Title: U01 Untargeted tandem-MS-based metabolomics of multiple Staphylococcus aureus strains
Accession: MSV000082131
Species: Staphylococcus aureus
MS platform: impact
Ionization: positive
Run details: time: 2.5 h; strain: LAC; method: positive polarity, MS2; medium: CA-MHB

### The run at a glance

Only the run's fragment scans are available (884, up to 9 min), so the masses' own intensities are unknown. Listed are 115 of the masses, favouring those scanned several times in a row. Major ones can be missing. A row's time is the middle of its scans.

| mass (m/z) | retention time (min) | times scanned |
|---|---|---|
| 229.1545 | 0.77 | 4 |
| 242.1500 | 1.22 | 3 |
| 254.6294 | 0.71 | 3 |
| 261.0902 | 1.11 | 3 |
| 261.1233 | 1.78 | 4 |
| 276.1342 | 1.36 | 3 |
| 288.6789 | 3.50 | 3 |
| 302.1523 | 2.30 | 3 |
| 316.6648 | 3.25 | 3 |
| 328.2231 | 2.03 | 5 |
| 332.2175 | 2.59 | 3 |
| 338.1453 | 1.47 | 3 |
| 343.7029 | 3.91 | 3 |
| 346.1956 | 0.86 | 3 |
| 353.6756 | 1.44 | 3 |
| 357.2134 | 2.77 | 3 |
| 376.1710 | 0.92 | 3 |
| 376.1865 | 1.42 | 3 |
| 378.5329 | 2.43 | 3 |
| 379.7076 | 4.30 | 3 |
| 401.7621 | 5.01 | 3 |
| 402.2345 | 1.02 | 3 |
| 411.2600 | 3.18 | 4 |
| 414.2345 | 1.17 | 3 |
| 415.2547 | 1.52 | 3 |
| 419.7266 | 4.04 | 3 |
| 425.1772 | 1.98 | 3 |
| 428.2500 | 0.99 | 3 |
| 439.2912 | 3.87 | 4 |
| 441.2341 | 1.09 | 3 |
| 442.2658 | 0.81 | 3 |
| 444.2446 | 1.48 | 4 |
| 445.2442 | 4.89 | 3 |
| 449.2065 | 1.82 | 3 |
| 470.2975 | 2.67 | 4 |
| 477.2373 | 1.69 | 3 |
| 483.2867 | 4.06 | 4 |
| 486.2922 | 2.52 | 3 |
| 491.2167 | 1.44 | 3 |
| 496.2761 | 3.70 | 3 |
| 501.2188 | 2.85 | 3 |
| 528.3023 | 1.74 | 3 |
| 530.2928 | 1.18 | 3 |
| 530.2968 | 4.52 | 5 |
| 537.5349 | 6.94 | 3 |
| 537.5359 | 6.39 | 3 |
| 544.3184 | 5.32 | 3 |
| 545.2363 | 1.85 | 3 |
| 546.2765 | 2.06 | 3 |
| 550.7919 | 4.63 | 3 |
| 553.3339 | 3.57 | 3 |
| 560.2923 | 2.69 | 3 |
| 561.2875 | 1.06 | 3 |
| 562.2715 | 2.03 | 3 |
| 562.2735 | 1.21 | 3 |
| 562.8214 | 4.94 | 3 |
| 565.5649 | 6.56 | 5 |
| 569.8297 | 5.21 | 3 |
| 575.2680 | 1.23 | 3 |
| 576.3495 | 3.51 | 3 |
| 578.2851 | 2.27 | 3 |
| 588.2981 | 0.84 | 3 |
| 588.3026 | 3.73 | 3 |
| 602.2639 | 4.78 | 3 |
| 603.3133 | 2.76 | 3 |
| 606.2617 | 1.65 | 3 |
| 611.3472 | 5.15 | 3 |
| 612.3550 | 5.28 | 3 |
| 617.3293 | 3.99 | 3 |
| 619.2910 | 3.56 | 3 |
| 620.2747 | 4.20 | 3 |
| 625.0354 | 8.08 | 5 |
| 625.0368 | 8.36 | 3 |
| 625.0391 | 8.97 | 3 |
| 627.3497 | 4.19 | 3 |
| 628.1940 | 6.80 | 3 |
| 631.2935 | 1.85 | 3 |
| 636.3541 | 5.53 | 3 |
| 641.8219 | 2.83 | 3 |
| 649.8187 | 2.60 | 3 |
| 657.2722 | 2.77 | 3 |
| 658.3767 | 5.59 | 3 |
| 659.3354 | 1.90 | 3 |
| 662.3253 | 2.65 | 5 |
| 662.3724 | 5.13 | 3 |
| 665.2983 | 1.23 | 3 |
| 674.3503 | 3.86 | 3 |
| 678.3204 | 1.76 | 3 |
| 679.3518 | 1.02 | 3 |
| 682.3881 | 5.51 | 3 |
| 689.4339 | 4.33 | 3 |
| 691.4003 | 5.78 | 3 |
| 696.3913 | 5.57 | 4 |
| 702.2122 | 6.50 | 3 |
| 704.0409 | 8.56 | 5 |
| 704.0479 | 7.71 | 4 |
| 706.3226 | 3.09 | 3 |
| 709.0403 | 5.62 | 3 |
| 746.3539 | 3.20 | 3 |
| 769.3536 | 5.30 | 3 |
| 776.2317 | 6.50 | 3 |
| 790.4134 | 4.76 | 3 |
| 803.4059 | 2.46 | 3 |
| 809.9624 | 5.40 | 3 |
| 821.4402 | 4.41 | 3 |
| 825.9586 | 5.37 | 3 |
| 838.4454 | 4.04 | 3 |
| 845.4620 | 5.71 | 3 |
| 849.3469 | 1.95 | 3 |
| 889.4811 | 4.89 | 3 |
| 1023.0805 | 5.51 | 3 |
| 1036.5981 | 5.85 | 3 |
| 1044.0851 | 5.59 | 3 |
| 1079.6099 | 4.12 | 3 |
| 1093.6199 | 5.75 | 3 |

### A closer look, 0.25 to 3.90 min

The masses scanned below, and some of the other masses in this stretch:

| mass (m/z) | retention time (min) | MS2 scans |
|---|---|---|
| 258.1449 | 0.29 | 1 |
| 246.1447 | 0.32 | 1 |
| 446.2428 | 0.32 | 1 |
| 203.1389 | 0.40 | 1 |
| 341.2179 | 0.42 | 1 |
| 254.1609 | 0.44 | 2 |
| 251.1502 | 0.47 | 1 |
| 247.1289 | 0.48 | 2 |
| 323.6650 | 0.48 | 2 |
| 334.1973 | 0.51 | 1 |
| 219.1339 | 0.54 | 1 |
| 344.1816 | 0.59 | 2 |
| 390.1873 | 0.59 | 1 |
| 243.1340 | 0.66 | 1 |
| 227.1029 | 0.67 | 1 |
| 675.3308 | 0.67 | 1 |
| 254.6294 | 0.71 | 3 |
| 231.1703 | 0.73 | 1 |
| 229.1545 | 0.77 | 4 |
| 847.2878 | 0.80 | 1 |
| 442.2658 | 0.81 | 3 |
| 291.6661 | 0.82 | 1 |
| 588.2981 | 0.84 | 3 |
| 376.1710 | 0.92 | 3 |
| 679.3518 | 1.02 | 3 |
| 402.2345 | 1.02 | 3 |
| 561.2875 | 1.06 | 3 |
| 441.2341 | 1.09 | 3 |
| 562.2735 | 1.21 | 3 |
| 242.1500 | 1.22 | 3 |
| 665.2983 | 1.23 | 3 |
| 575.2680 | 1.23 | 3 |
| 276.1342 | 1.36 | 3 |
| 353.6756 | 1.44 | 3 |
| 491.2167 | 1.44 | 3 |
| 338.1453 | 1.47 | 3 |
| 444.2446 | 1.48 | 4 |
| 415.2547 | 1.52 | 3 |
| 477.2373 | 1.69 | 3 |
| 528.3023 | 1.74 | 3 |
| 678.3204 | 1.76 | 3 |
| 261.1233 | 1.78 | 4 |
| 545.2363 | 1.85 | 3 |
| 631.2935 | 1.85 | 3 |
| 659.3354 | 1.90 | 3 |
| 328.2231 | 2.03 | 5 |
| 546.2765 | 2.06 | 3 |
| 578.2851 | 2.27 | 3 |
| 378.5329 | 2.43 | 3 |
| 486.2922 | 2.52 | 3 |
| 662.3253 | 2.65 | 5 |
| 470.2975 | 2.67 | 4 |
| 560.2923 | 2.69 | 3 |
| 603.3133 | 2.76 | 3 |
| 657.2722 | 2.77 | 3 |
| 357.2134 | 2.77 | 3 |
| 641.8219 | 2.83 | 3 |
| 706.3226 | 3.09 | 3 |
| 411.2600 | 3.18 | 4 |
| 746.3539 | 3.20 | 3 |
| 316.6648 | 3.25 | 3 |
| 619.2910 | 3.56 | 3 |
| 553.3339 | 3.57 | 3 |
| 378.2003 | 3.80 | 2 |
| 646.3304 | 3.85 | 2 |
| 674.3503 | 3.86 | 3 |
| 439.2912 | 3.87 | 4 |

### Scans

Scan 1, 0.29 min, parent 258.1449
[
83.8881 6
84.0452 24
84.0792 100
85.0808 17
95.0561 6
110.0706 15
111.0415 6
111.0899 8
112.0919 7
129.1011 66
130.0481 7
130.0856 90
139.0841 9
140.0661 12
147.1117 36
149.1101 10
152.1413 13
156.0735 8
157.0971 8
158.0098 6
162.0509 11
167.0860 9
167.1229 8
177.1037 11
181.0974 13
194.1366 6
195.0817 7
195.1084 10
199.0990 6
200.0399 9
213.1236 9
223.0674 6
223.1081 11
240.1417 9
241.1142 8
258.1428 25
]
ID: Ion C11H20N3O4+, likely [M+H]+ of C11H19N3O4; structure open. Confidence 0.84.
Peaks: 258.1428 = C11H20N3O4+ precursor; 223.1081 = C11H15N2O3+ (H2O + NH3 lost); 213.1236 = C10H17N2O3+ (CH3NO lost); 181.0974 = C9H13N2O2+ (C2H7NO2 lost); 162.0509 = C4H8N3O4+ (C7H12 lost); 157.0971 = C7H13N2O2+; 152.1413 = C10H18N+; 147.1117 = C6H15N2O2+; 130.0856 = C6H12NO2+; 130.0481 = C5H8NO3+; 129.1011 = C6H13N2O+; 111.0899 = C6H11N2+; 110.0706 = C5H8N3+; 84.0792 = C5H10N+; 84.0452 = C4H6NO+

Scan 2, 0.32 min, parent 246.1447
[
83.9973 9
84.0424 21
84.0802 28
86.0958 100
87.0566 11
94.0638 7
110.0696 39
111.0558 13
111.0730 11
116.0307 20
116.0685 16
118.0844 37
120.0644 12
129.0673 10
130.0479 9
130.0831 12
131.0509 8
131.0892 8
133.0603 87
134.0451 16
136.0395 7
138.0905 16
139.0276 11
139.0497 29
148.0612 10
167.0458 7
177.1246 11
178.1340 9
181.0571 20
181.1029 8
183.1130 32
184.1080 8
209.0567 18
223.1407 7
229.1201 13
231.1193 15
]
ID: Ion C10H20N3O4+, likely [M+H]+ of C10H19N3O4; structure open. Confidence 0.75.
Peaks: 184.1080 = C8H14N3O2+ (C2H6O2 lost); 183.1130 = C9H15N2O2+ (CH5NO2 lost); 138.0905 = C8H12NO+; 136.0395 = C7H6NO2+; 134.0451 = C4H8NO4+; 133.0603 = C4H9N2O3+; 130.0479 = C5H8NO3+; 120.0644 = C4H10NO3+; 118.0844 = C5H12NO2+; 111.0558 = C5H7N2O+; 110.0696 = C5H8N3+; 94.0638 = C6H8N+; 86.0958 = C5H12N+; 84.0802 = C5H10N+
Possible structures for C10H19N3O4 [M+H]+ (probability): 0.14 leucylasparagine, CC(C)CC(N)C(=O)NC(CC(N)=O)C(=O)O; 0.10 Ile-Asn, CCC(C)C(N)C(=O)NC(CC(N)=O)C(=O)O; 0.76 not listed

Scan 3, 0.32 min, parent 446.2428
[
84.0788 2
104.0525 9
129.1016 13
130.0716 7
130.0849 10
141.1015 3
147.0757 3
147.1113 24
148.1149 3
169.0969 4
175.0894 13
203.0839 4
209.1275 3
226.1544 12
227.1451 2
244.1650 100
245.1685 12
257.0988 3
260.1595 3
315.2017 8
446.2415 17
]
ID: Ion C19H36N5O5S+, likely [M+H]+ of C19H35N5O5S; structure open. This scan alone may not settle the call. Confidence 0.93.
Peaks: 446.2415 = C19H36N5O5S+ precursor; 315.2017 = C14H27N4O4+; 244.1650 = C11H22N3O3+; 226.1544 = C11H20N3O2+; 175.0894 = C7H15N2OS+; 147.1113 = C6H15N2O2+; 130.0849 = C6H12NO2+; 129.1016 = C6H13N2O+; 104.0525 = C4H10NS+
Possible structures for C19H35N5O5S [M+H]+ (probability): 0.21 CSCCC(N)C(=O)NC(C)C(=O)N1CCCC1C(=O)NC(CCCCN)C(=O)O (in silico); 0.79 not listed

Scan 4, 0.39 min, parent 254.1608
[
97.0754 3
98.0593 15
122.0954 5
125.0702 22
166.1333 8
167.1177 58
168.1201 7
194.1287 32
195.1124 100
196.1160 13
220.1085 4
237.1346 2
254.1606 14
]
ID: [M+H]+ of C11H19N5O2; a weak lead is Verpacamide A, NC(N)=NCCCC1NC(=O)C2CCCN2C1=O or something close to it. Confidence 0.67.
Peaks: 254.1606 = C11H20N5O2+ precursor; 195.1124 = C10H15N2O2+ (CH5N3 lost); 194.1287 = C10H16N3O+ (CH4N2O lost); 167.1177 = C9H15N2O+ (C2H5N3O lost); 166.1333 = C9H16N3+ (C2H4N2O2 lost); 125.0702 = C6H9N2O+; 122.0954 = C8H12N+; 98.0593 = C5H8NO+

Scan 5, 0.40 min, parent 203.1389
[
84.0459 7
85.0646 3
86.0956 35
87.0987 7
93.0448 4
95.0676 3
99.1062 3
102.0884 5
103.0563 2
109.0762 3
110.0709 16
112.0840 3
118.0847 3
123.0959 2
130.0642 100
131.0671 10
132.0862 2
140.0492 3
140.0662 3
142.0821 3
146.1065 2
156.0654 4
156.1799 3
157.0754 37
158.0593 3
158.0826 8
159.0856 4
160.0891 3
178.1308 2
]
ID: Tentative composition C9H19N2O3+. This scan alone may not settle the call. Some main peaks are unassigned, so the spectrum may be mixed.

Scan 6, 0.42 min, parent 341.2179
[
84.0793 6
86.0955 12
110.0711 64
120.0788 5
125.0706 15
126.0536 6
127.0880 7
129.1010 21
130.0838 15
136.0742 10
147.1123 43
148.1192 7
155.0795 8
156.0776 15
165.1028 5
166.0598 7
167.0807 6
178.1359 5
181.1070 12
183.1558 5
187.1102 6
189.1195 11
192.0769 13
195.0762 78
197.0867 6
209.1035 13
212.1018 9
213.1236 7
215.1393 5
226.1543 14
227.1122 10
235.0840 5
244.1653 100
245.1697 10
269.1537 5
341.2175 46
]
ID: [M+H]+ of C16H28N4O4; probably prolylprolyllysine, NCCCCC(NC(=O)C1CCCN1C(=O)C1CCCN1)C(=O)O or a near isomer. Confidence 0.76. Likely class: Polypeptides.
Peaks: 341.2175 = C16H29N4O4+ precursor; 244.1653 = C11H22N3O3+ (C5H7NO lost); 227.1122 = C9H15N4O3+; 226.1543 = C11H20N3O2+; 215.1393 = C10H19N2O3+; 213.1236 = C10H17N2O3+; 212.1018 = C9H14N3O3+; 195.0762 = C9H11N2O3+; 187.1102 = C13H15O+; 181.1070 = C8H13N4O+; 167.0807 = C8H11N2O2+; 166.0598 = C7H8N3O2+; 165.1028 = C9H13N2O+; 155.0795 = C7H11N2O2+; 147.1123 = C6H15N2O2+; 136.0742 = C8H10NO+; 129.1010 = C6H13N2O+; 126.0536 = C6H8NO2+; 125.0706 = C6H9N2O+; 120.0788 = C8H10N+; 110.0711 = C5H8N3+; 86.0955 = C5H12N+; 84.0793 = C5H10N+
Possible structures for C16H28N4O4 [M+H]+ (probability): 0.25 prolylprolyllysine, NCCCCC(NC(=O)C1CCCN1C(=O)C1CCCN1)C(=O)O; 0.75 not listed

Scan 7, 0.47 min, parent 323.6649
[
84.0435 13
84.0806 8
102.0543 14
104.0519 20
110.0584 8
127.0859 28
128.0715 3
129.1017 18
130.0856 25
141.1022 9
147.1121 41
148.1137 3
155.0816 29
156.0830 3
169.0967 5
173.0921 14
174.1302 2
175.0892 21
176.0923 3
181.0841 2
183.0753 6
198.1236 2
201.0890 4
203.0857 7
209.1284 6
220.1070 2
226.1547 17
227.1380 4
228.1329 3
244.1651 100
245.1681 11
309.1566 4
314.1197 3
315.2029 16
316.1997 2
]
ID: Fragments with one fitting formula: 102.0543 C4H8NO2+, 84.0806 C5H10N+. No formula scored well. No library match.

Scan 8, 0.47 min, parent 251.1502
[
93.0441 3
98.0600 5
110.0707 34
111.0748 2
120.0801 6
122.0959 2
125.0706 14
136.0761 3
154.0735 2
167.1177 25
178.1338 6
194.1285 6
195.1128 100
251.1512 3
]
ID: The ion is C12H19N4O2+. This scan alone may not settle the call. Confidence 0.95.
Peaks: 251.1512 = C12H19N4O2+ precursor; 195.1128 = C10H15N2O2+ (C2H4N2 lost); 194.1285 = C10H16N3O+ (C2H3NO lost); 178.1338 = C10H16N3+ (C2H3NO2 lost); 167.1177 = C9H15N2O+ (C3H4N2O lost); 125.0706 = C6H9N2O+; 120.0801 = C8H10N+; 110.0707 = C5H8N3+; 98.0600 = C5H8NO+

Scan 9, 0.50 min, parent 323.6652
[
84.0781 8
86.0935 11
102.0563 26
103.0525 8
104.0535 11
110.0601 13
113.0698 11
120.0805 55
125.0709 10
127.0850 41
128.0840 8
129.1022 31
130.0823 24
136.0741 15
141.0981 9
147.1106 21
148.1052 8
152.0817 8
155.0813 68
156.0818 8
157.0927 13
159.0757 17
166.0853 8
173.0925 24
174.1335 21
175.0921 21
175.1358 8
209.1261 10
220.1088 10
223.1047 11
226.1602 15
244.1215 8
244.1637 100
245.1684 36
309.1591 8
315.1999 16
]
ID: Fragments with one fitting formula: 120.0805 C8H10N+. Often a marker: 120.0805 (phenylalanine immonium); isomers are possible. No formula scored well. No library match.

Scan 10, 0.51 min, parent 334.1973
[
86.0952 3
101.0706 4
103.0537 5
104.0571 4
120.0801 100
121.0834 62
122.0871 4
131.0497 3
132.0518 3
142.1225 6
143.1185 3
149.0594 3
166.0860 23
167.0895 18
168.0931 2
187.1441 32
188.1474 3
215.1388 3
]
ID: Ion C14H28N3O6+, likely [M+H]+ of C14H27N3O6; structure open. This scan alone may not settle the call. Confidence 0.87.
Peaks: 187.1441 = C9H19N2O2+; 167.0895 = C6H15O5+; 166.0860 = C9H12NO2+; 142.1225 = C8H16NO+; 120.0801 = C8H10N+; 103.0537 = C8H7+

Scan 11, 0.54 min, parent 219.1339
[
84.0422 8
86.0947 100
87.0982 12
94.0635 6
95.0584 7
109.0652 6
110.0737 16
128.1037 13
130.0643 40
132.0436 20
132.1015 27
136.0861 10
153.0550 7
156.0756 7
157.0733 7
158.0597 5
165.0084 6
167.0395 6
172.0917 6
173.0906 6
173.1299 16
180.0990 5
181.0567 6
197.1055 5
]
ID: Ion C9H19N2O4+, likely [M+H]+ of C9H18N2O4; structure open. Confidence 0.93. Likely class: Carboxylic acids and derivatives. This scan alone may not settle the call.
Peaks: 173.0906 = C7H13N2O3+ (C2H6O lost); 132.1015 = C6H14NO2+ (C3H5NO2 lost); 130.0643 = C9H8N+; 109.0652 = C7H9O+; 94.0635 = C6H8N+; 86.0947 = C5H12N+

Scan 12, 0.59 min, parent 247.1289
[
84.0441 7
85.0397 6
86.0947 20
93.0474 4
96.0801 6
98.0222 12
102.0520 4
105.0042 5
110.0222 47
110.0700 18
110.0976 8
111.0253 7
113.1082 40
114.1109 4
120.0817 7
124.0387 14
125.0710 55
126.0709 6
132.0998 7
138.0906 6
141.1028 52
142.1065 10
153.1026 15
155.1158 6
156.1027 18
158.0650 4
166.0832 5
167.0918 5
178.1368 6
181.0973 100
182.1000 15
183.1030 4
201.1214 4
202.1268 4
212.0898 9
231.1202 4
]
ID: [M+H]+ of C10H18N2O5; a weak lead is aspartylleucine, CC(C)CC(NC(=O)C(N)CC(=O)O)C(=O)O or something close to it. Confidence 0.54. Likely class: Carboxylic acids and derivatives.
Peaks: 212.0898 = C10H14NO4+ (H2O + NH3 lost); 201.1214 = C9H17N2O3+ (CH2O2 lost); 181.0973 = C9H13N2O2+; 167.0918 = C6H15O5+ (C4H4N2 lost); 155.1158 = C8H15N2O+ (C2H4O4 lost); 153.1026 = C8H13N2O+ (C2H6O4 lost); 141.1028 = C7H13N2O+; 138.0906 = C8H12NO+; 125.0710 = C6H9N2O+; 124.0387 = C6H6NO2+; 110.0222 = C5H4NO2+; 98.0222 = C4H4NO2+; 96.0801 = C6H10N+; 86.0947 = C5H12N+; 85.0397 = C3H5N2O+; 84.0441 = C4H6NO+

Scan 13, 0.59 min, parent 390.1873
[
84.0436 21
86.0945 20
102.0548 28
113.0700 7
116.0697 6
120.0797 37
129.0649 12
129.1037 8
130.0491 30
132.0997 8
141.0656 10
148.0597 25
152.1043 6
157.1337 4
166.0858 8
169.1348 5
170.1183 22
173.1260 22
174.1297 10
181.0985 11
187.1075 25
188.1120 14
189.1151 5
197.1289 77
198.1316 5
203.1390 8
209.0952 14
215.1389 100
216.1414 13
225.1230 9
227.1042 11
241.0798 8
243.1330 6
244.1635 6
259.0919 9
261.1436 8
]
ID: [M+H]+ of C16H27N3O8; a weak lead is Glu-Leu-Glu, CC(C)CC(NC(=O)C(N)CCC(=O)O)C(=O)NC(CCC(=O)O)C(=O)O or something close to it. Confidence 0.51.
Peaks: 261.1436 = C11H21N2O5+; 259.0919 = C10H15N2O6+; 244.1635 = C11H22N3O3+; 243.1330 = C11H19N2O4+; 241.0798 = C10H13N2O5+; 225.1230 = C11H17N2O3+; 215.1389 = C10H19N2O3+; 209.0952 = C15H13O+; 203.1390 = C9H19N2O3+; 197.1289 = C10H17N2O2+; 187.1075 = C8H15N2O3+; 173.1260 = C8H17N2O2+; 166.0858 = C9H12NO2+; 157.1337 = C8H17N2O+; 148.0597 = C5H10NO4+; 141.0656 = C6H9N2O2+; 130.0491 = C5H8NO3+; 129.0649 = C5H9N2O2+; 120.0797 = C8H10N+; 116.0697 = C5H10NO2+; 113.0700 = C5H9N2O+; 102.0548 = C4H8NO2+; 84.0436 = C4H6NO+
Possible structures for C16H27N3O8 [M+H]+ (probability): 0.14 Glu-Leu-Glu, CC(C)CC(NC(=O)C(N)CCC(=O)O)C(=O)NC(CCC(=O)O)C(=O)O; 0.86 not listed

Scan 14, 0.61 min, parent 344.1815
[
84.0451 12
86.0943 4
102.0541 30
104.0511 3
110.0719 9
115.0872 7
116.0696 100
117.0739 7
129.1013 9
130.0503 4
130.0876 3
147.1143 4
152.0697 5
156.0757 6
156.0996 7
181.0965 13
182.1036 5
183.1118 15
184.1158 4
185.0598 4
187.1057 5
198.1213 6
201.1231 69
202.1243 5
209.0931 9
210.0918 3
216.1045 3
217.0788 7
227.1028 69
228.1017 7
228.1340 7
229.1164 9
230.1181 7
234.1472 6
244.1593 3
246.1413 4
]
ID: [M+H]+ of C15H25N3O6; a weak lead is Glu-Val-Pro, CC(C)C(NC(=O)C(N)CCC(=O)O)C(=O)N1CCCC1C(=O)O or something close to it. Confidence 0.53.
Peaks: 234.1472 = C14H20NO2+; 230.1181 = C14H16NO2+; 229.1164 = C10H17N2O4+; 228.1340 = C10H18N3O3+; 228.1017 = C14H14NO2+; 227.1028 = C10H15N2O4+; 201.1231 = C9H17N2O3+; 198.1213 = C9H16N3O2+; 187.1057 = C8H15N2O3+; 185.0598 = C12H9O2+; 183.1118 = C9H15N2O2+; 181.0965 = C9H13N2O2+; 156.0757 = C6H10N3O2+; 152.0697 = C8H10NO2+; 129.1013 = C6H13N2O+; 116.0696 = C5H10NO2+; 115.0872 = C5H11N2O+; 102.0541 = C4H8NO2+; 84.0451 = C4H6NO+

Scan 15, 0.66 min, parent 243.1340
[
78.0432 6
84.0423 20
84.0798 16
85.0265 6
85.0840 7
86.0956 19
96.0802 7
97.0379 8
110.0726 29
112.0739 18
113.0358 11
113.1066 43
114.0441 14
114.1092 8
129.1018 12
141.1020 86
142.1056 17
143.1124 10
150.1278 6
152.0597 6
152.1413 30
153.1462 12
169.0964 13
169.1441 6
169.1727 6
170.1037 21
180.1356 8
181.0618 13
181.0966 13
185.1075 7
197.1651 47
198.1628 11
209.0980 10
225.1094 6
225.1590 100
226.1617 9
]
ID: Tentative composition C11H19N2O4+. Confidence 0.59.
Peaks: 181.0966 = C9H13N2O2+ (C2H6O2 lost); 169.0964 = C8H13N2O2+ (C3H6O2 lost); 152.1413 = C10H18N+ (CHNO4 lost); 150.1278 = C10H16N+ (CH3NO4 lost); 141.1020 = C7H13N2O+; 129.1018 = C6H13N2O+; 113.1066 = C6H13N2+; 112.0739 = C6H10NO+; 97.0379 = C4H5N2O+; 96.0802 = C6H10N+; 86.0956 = C5H12N+; 85.0265 = C4H5O2+; 84.0798 = C5H10N+

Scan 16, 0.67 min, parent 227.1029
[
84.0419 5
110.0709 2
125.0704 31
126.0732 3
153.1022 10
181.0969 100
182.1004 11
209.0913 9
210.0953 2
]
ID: [M+H]+ of C10H14N2O4; a weak lead is Cyclo(Pro-Glu), O=C(O)CCC1NC(=O)C2CCCN2C1=O or something close to it. Confidence 0.54.
Peaks: 209.0913 = C10H13N2O3+ (H2O lost); 181.0969 = C9H13N2O2+ (CH2O2 lost); 153.1022 = C8H13N2O+ (C2H2O3 lost); 125.0704 = C6H9N2O+

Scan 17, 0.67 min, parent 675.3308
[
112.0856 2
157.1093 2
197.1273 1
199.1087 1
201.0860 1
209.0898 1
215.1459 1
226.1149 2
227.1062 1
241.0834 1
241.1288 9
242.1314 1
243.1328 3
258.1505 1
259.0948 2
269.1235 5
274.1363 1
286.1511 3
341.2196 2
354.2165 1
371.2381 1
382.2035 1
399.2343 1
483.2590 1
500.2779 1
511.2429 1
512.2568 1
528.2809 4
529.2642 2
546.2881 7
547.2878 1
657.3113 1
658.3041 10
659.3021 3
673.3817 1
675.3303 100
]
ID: Ion C27H47N8O12+, likely [M+H]+ of C27H46N8O12; structure open. Confidence 0.86.
Peaks: 675.3303 = C27H47N8O12+ precursor; 658.3041 = C27H44N7O12+ (NH3 lost); 657.3113 = C27H45N8O11+ (H2O lost); 354.2165 = C21H28N3O2+; 227.1062 = C15H15O2+; 197.1273 = C10H17N2O2+; 112.0856 = C5H10N3+
Possible structures for C27H46N8O12 [M+H]+ (probability): 0.16 CC(C)CC(NC(=O)C(CCC(=O)O)NC(=O)C(N)CCCN=C(N)N)C(=O)NC(CCC(=O)O)C(=O)NC(CCC(=O)O)C(=O)O; 0.05 CCC(C)C(NC(=O)C(CCC(=O)O)NC(=O)C(N)CCCNC(=N)N)C(=O)NC(CCC(=O)O)C(=O)NC(CCC(=O)O)C(=O)O (in silico); 0.79 not listed

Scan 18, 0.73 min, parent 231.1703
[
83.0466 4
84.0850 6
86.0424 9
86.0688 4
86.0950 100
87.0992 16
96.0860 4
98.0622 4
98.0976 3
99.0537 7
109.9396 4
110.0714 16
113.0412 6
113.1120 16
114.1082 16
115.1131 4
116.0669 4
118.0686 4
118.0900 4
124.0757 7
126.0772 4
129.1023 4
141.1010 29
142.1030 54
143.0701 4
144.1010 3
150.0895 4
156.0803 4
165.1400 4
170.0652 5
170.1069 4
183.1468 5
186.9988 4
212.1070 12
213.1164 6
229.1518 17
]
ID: Ion C11H23N2O3+, likely [M+H]+ of C11H22N2O3; structure open. Confidence 0.84.
Peaks: 183.1468 = C10H19N2O+ (CH4O2 lost); 143.0701 = C7H11O3+ (C4H12N2 lost); 141.1010 = C7H13N2O+ (C4H10O2 lost); 124.0757 = C7H10NO+; 99.0537 = C4H7N2O+; 86.0950 = C5H12N+

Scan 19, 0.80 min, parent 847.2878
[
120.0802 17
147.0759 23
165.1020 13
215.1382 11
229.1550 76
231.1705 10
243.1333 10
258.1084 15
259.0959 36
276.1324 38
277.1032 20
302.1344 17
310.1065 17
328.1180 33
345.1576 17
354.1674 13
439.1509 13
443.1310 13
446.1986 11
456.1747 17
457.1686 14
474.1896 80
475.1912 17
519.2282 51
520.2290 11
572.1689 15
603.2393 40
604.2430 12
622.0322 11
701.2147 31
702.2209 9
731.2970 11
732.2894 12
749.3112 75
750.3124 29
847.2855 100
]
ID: Ion C32H48N8O17P+, likely [M+H]+ of C32H47N8O17P; structure open. Confidence 0.76.
Peaks: 847.2855 = C32H48N8O17P+ precursor; 749.3112 = C32H45N8O13+ (H3PO4 lost); 147.0759 = C5H11N2O3+; 120.0802 = C8H10N+
Possible structures for C32H47N8O17P [M+H]+ (probability): 0.13 NC(=O)CCC(NC(=O)C(CCC(=O)O)NC(=O)C(CCC(=O)O)NC(=O)C(COP(=O)(O)O)NC(=O)C(CCC(N)=O)NC(=O)C(N)Cc1ccccc1)C(=O)O (in silico); 0.87 not listed

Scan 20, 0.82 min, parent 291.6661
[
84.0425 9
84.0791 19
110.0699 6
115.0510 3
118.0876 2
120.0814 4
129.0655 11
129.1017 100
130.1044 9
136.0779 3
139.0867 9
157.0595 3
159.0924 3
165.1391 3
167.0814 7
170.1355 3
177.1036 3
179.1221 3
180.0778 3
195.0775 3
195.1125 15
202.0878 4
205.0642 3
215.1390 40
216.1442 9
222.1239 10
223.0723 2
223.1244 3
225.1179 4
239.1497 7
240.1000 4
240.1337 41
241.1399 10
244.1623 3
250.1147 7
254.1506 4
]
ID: Fragments with one fitting formula: 84.0791 C5H10N+. Often a marker: 84.0791 (lysine or pipecolate immonium); isomers are possible. No formula scored well. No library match.

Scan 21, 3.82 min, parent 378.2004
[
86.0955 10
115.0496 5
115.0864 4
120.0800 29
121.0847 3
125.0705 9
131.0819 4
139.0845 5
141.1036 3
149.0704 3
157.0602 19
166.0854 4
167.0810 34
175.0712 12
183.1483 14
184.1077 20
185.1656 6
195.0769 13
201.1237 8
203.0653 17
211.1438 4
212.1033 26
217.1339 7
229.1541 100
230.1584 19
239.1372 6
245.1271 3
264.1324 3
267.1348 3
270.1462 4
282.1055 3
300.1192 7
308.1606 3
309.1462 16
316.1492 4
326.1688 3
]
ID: Reads as magnesium adduct ion (MgC18H30N2O5+). Confidence 0.60.

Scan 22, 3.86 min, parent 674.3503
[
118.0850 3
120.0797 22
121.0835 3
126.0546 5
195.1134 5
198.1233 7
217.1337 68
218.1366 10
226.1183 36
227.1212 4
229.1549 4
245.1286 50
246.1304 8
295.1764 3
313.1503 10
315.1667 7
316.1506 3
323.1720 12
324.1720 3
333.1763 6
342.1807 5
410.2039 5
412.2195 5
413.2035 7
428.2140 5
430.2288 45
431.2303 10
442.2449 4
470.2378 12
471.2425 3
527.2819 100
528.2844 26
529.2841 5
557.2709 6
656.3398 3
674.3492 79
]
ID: [M+H]+ of C32H47N7O9; probably CC(C)C(NC(=O)C(CO)NC(=O)C(CCC(N)=O)NC(=O)C1CCCN1C(=O)C1CCCN1C(=O)C(N)Cc1ccccc1)C(=O)O or a near isomer. Confidence 0.74. Likely class: Polypeptides.
Peaks: 674.3492 = C32H48N7O9+ precursor; 245.1286 = C14H17N2O2+; 229.1549 = C11H21N2O3+; 226.1183 = C10H16N3O3+; 217.1337 = C13H17N2O+; 198.1233 = C9H16N3O2+; 195.1134 = C10H15N2O2+; 126.0546 = C6H8NO2+; 120.0797 = C8H10N+

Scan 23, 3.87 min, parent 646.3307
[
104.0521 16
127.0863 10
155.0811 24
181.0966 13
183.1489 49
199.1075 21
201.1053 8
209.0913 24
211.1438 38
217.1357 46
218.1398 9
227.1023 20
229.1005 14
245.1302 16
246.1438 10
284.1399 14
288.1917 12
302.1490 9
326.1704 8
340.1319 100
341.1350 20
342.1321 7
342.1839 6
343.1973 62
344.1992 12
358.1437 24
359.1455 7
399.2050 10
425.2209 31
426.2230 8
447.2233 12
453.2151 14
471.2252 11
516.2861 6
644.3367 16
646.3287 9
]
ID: No formula scored well. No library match.

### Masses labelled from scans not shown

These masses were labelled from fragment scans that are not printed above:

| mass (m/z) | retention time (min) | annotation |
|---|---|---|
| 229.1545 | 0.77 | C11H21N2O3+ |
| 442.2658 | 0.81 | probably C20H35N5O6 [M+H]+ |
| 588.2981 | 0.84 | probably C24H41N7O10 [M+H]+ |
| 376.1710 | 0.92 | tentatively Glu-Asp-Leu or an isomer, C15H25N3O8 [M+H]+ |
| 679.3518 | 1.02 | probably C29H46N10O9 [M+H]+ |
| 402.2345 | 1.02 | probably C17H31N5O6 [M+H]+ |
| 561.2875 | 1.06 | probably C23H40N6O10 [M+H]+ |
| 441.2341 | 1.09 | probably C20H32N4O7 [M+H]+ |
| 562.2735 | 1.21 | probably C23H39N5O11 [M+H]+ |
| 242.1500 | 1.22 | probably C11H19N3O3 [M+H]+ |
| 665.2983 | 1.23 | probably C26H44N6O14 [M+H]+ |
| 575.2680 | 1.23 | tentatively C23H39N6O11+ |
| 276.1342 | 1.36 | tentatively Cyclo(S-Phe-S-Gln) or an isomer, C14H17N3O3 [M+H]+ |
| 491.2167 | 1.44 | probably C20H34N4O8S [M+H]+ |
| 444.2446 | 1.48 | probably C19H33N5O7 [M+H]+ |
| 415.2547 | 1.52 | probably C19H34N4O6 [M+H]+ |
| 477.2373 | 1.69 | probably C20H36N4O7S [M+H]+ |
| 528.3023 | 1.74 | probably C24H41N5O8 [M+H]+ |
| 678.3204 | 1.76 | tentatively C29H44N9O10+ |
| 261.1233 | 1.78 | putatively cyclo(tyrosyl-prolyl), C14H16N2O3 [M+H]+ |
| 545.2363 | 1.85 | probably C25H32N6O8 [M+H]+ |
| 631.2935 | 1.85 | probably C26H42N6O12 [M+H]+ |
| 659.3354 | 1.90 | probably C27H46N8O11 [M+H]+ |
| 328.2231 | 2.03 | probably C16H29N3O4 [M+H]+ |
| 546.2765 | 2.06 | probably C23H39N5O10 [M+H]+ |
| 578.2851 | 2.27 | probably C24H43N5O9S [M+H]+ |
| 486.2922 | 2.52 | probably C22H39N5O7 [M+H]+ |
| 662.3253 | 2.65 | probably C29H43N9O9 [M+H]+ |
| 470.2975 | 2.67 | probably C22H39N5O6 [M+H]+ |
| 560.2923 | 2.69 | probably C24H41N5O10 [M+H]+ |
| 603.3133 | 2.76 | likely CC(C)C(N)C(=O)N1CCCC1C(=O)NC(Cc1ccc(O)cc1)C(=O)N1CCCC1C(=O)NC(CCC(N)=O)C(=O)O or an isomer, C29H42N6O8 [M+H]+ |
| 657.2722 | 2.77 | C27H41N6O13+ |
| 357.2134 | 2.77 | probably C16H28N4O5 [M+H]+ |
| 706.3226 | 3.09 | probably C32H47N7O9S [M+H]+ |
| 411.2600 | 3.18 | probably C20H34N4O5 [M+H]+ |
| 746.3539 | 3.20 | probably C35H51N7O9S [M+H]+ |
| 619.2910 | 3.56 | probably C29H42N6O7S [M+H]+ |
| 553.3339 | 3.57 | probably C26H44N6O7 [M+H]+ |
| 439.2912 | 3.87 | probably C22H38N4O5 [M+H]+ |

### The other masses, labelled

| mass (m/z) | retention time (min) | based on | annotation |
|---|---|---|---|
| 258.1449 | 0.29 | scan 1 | probably C11H19N3O4 [M+H]+ |
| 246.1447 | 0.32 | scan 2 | probably C10H19N3O4 [M+H]+ |
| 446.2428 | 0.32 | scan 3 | probably C19H35N5O5S [M+H]+ |
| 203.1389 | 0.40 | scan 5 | tentatively C9H19N2O3+ (the spectrum may be mixed) |
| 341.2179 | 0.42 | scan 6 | likely prolylprolyllysine or an isomer, C16H28N4O4 [M+H]+ |
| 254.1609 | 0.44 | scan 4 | tentatively Verpacamide A or an isomer, C11H19N5O2 [M+H]+ |
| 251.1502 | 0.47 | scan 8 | probably C12H19N4O2+ |
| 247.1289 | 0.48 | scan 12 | tentatively aspartylleucine or an isomer, C10H18N2O5 [M+H]+ |
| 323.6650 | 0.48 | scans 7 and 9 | unknown |
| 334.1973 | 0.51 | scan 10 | probably C14H27N3O6 [M+H]+ |
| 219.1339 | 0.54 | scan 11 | probably C9H18N2O4 [M+H]+ |
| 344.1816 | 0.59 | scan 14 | tentatively Glu-Val-Pro or an isomer, C15H25N3O6 [M+H]+ |
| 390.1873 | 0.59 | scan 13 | tentatively Glu-Leu-Glu or an isomer, C16H27N3O8 [M+H]+ |
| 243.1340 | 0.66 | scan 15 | tentatively C11H19N2O4+ |
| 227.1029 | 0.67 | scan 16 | tentatively Cyclo(Pro-Glu) or an isomer, C10H14N2O4 [M+H]+ |
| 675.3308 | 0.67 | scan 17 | probably C27H46N8O12 [M+H]+ |
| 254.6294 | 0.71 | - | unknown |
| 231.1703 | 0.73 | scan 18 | probably C11H22N2O3 [M+H]+ |
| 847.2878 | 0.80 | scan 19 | probably C32H47N8O17P [M+H]+ |
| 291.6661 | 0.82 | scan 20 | unknown |
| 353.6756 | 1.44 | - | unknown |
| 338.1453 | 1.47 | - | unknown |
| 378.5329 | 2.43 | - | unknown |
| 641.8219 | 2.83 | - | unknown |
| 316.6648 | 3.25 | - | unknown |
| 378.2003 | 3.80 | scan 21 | probably a magnesium adduct ion |
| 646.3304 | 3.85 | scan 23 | unknown |
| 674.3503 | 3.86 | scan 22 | likely CC(C)C(NC(=O)C(CO)NC(=O)C(CCC(N)=O)NC(=O)C1CCCN1C(=O)C1CCCN1C(=O)C(N)Cc1ccccc1)C(=O)O or an isomer, C32H47N7O9 [M+H]+ |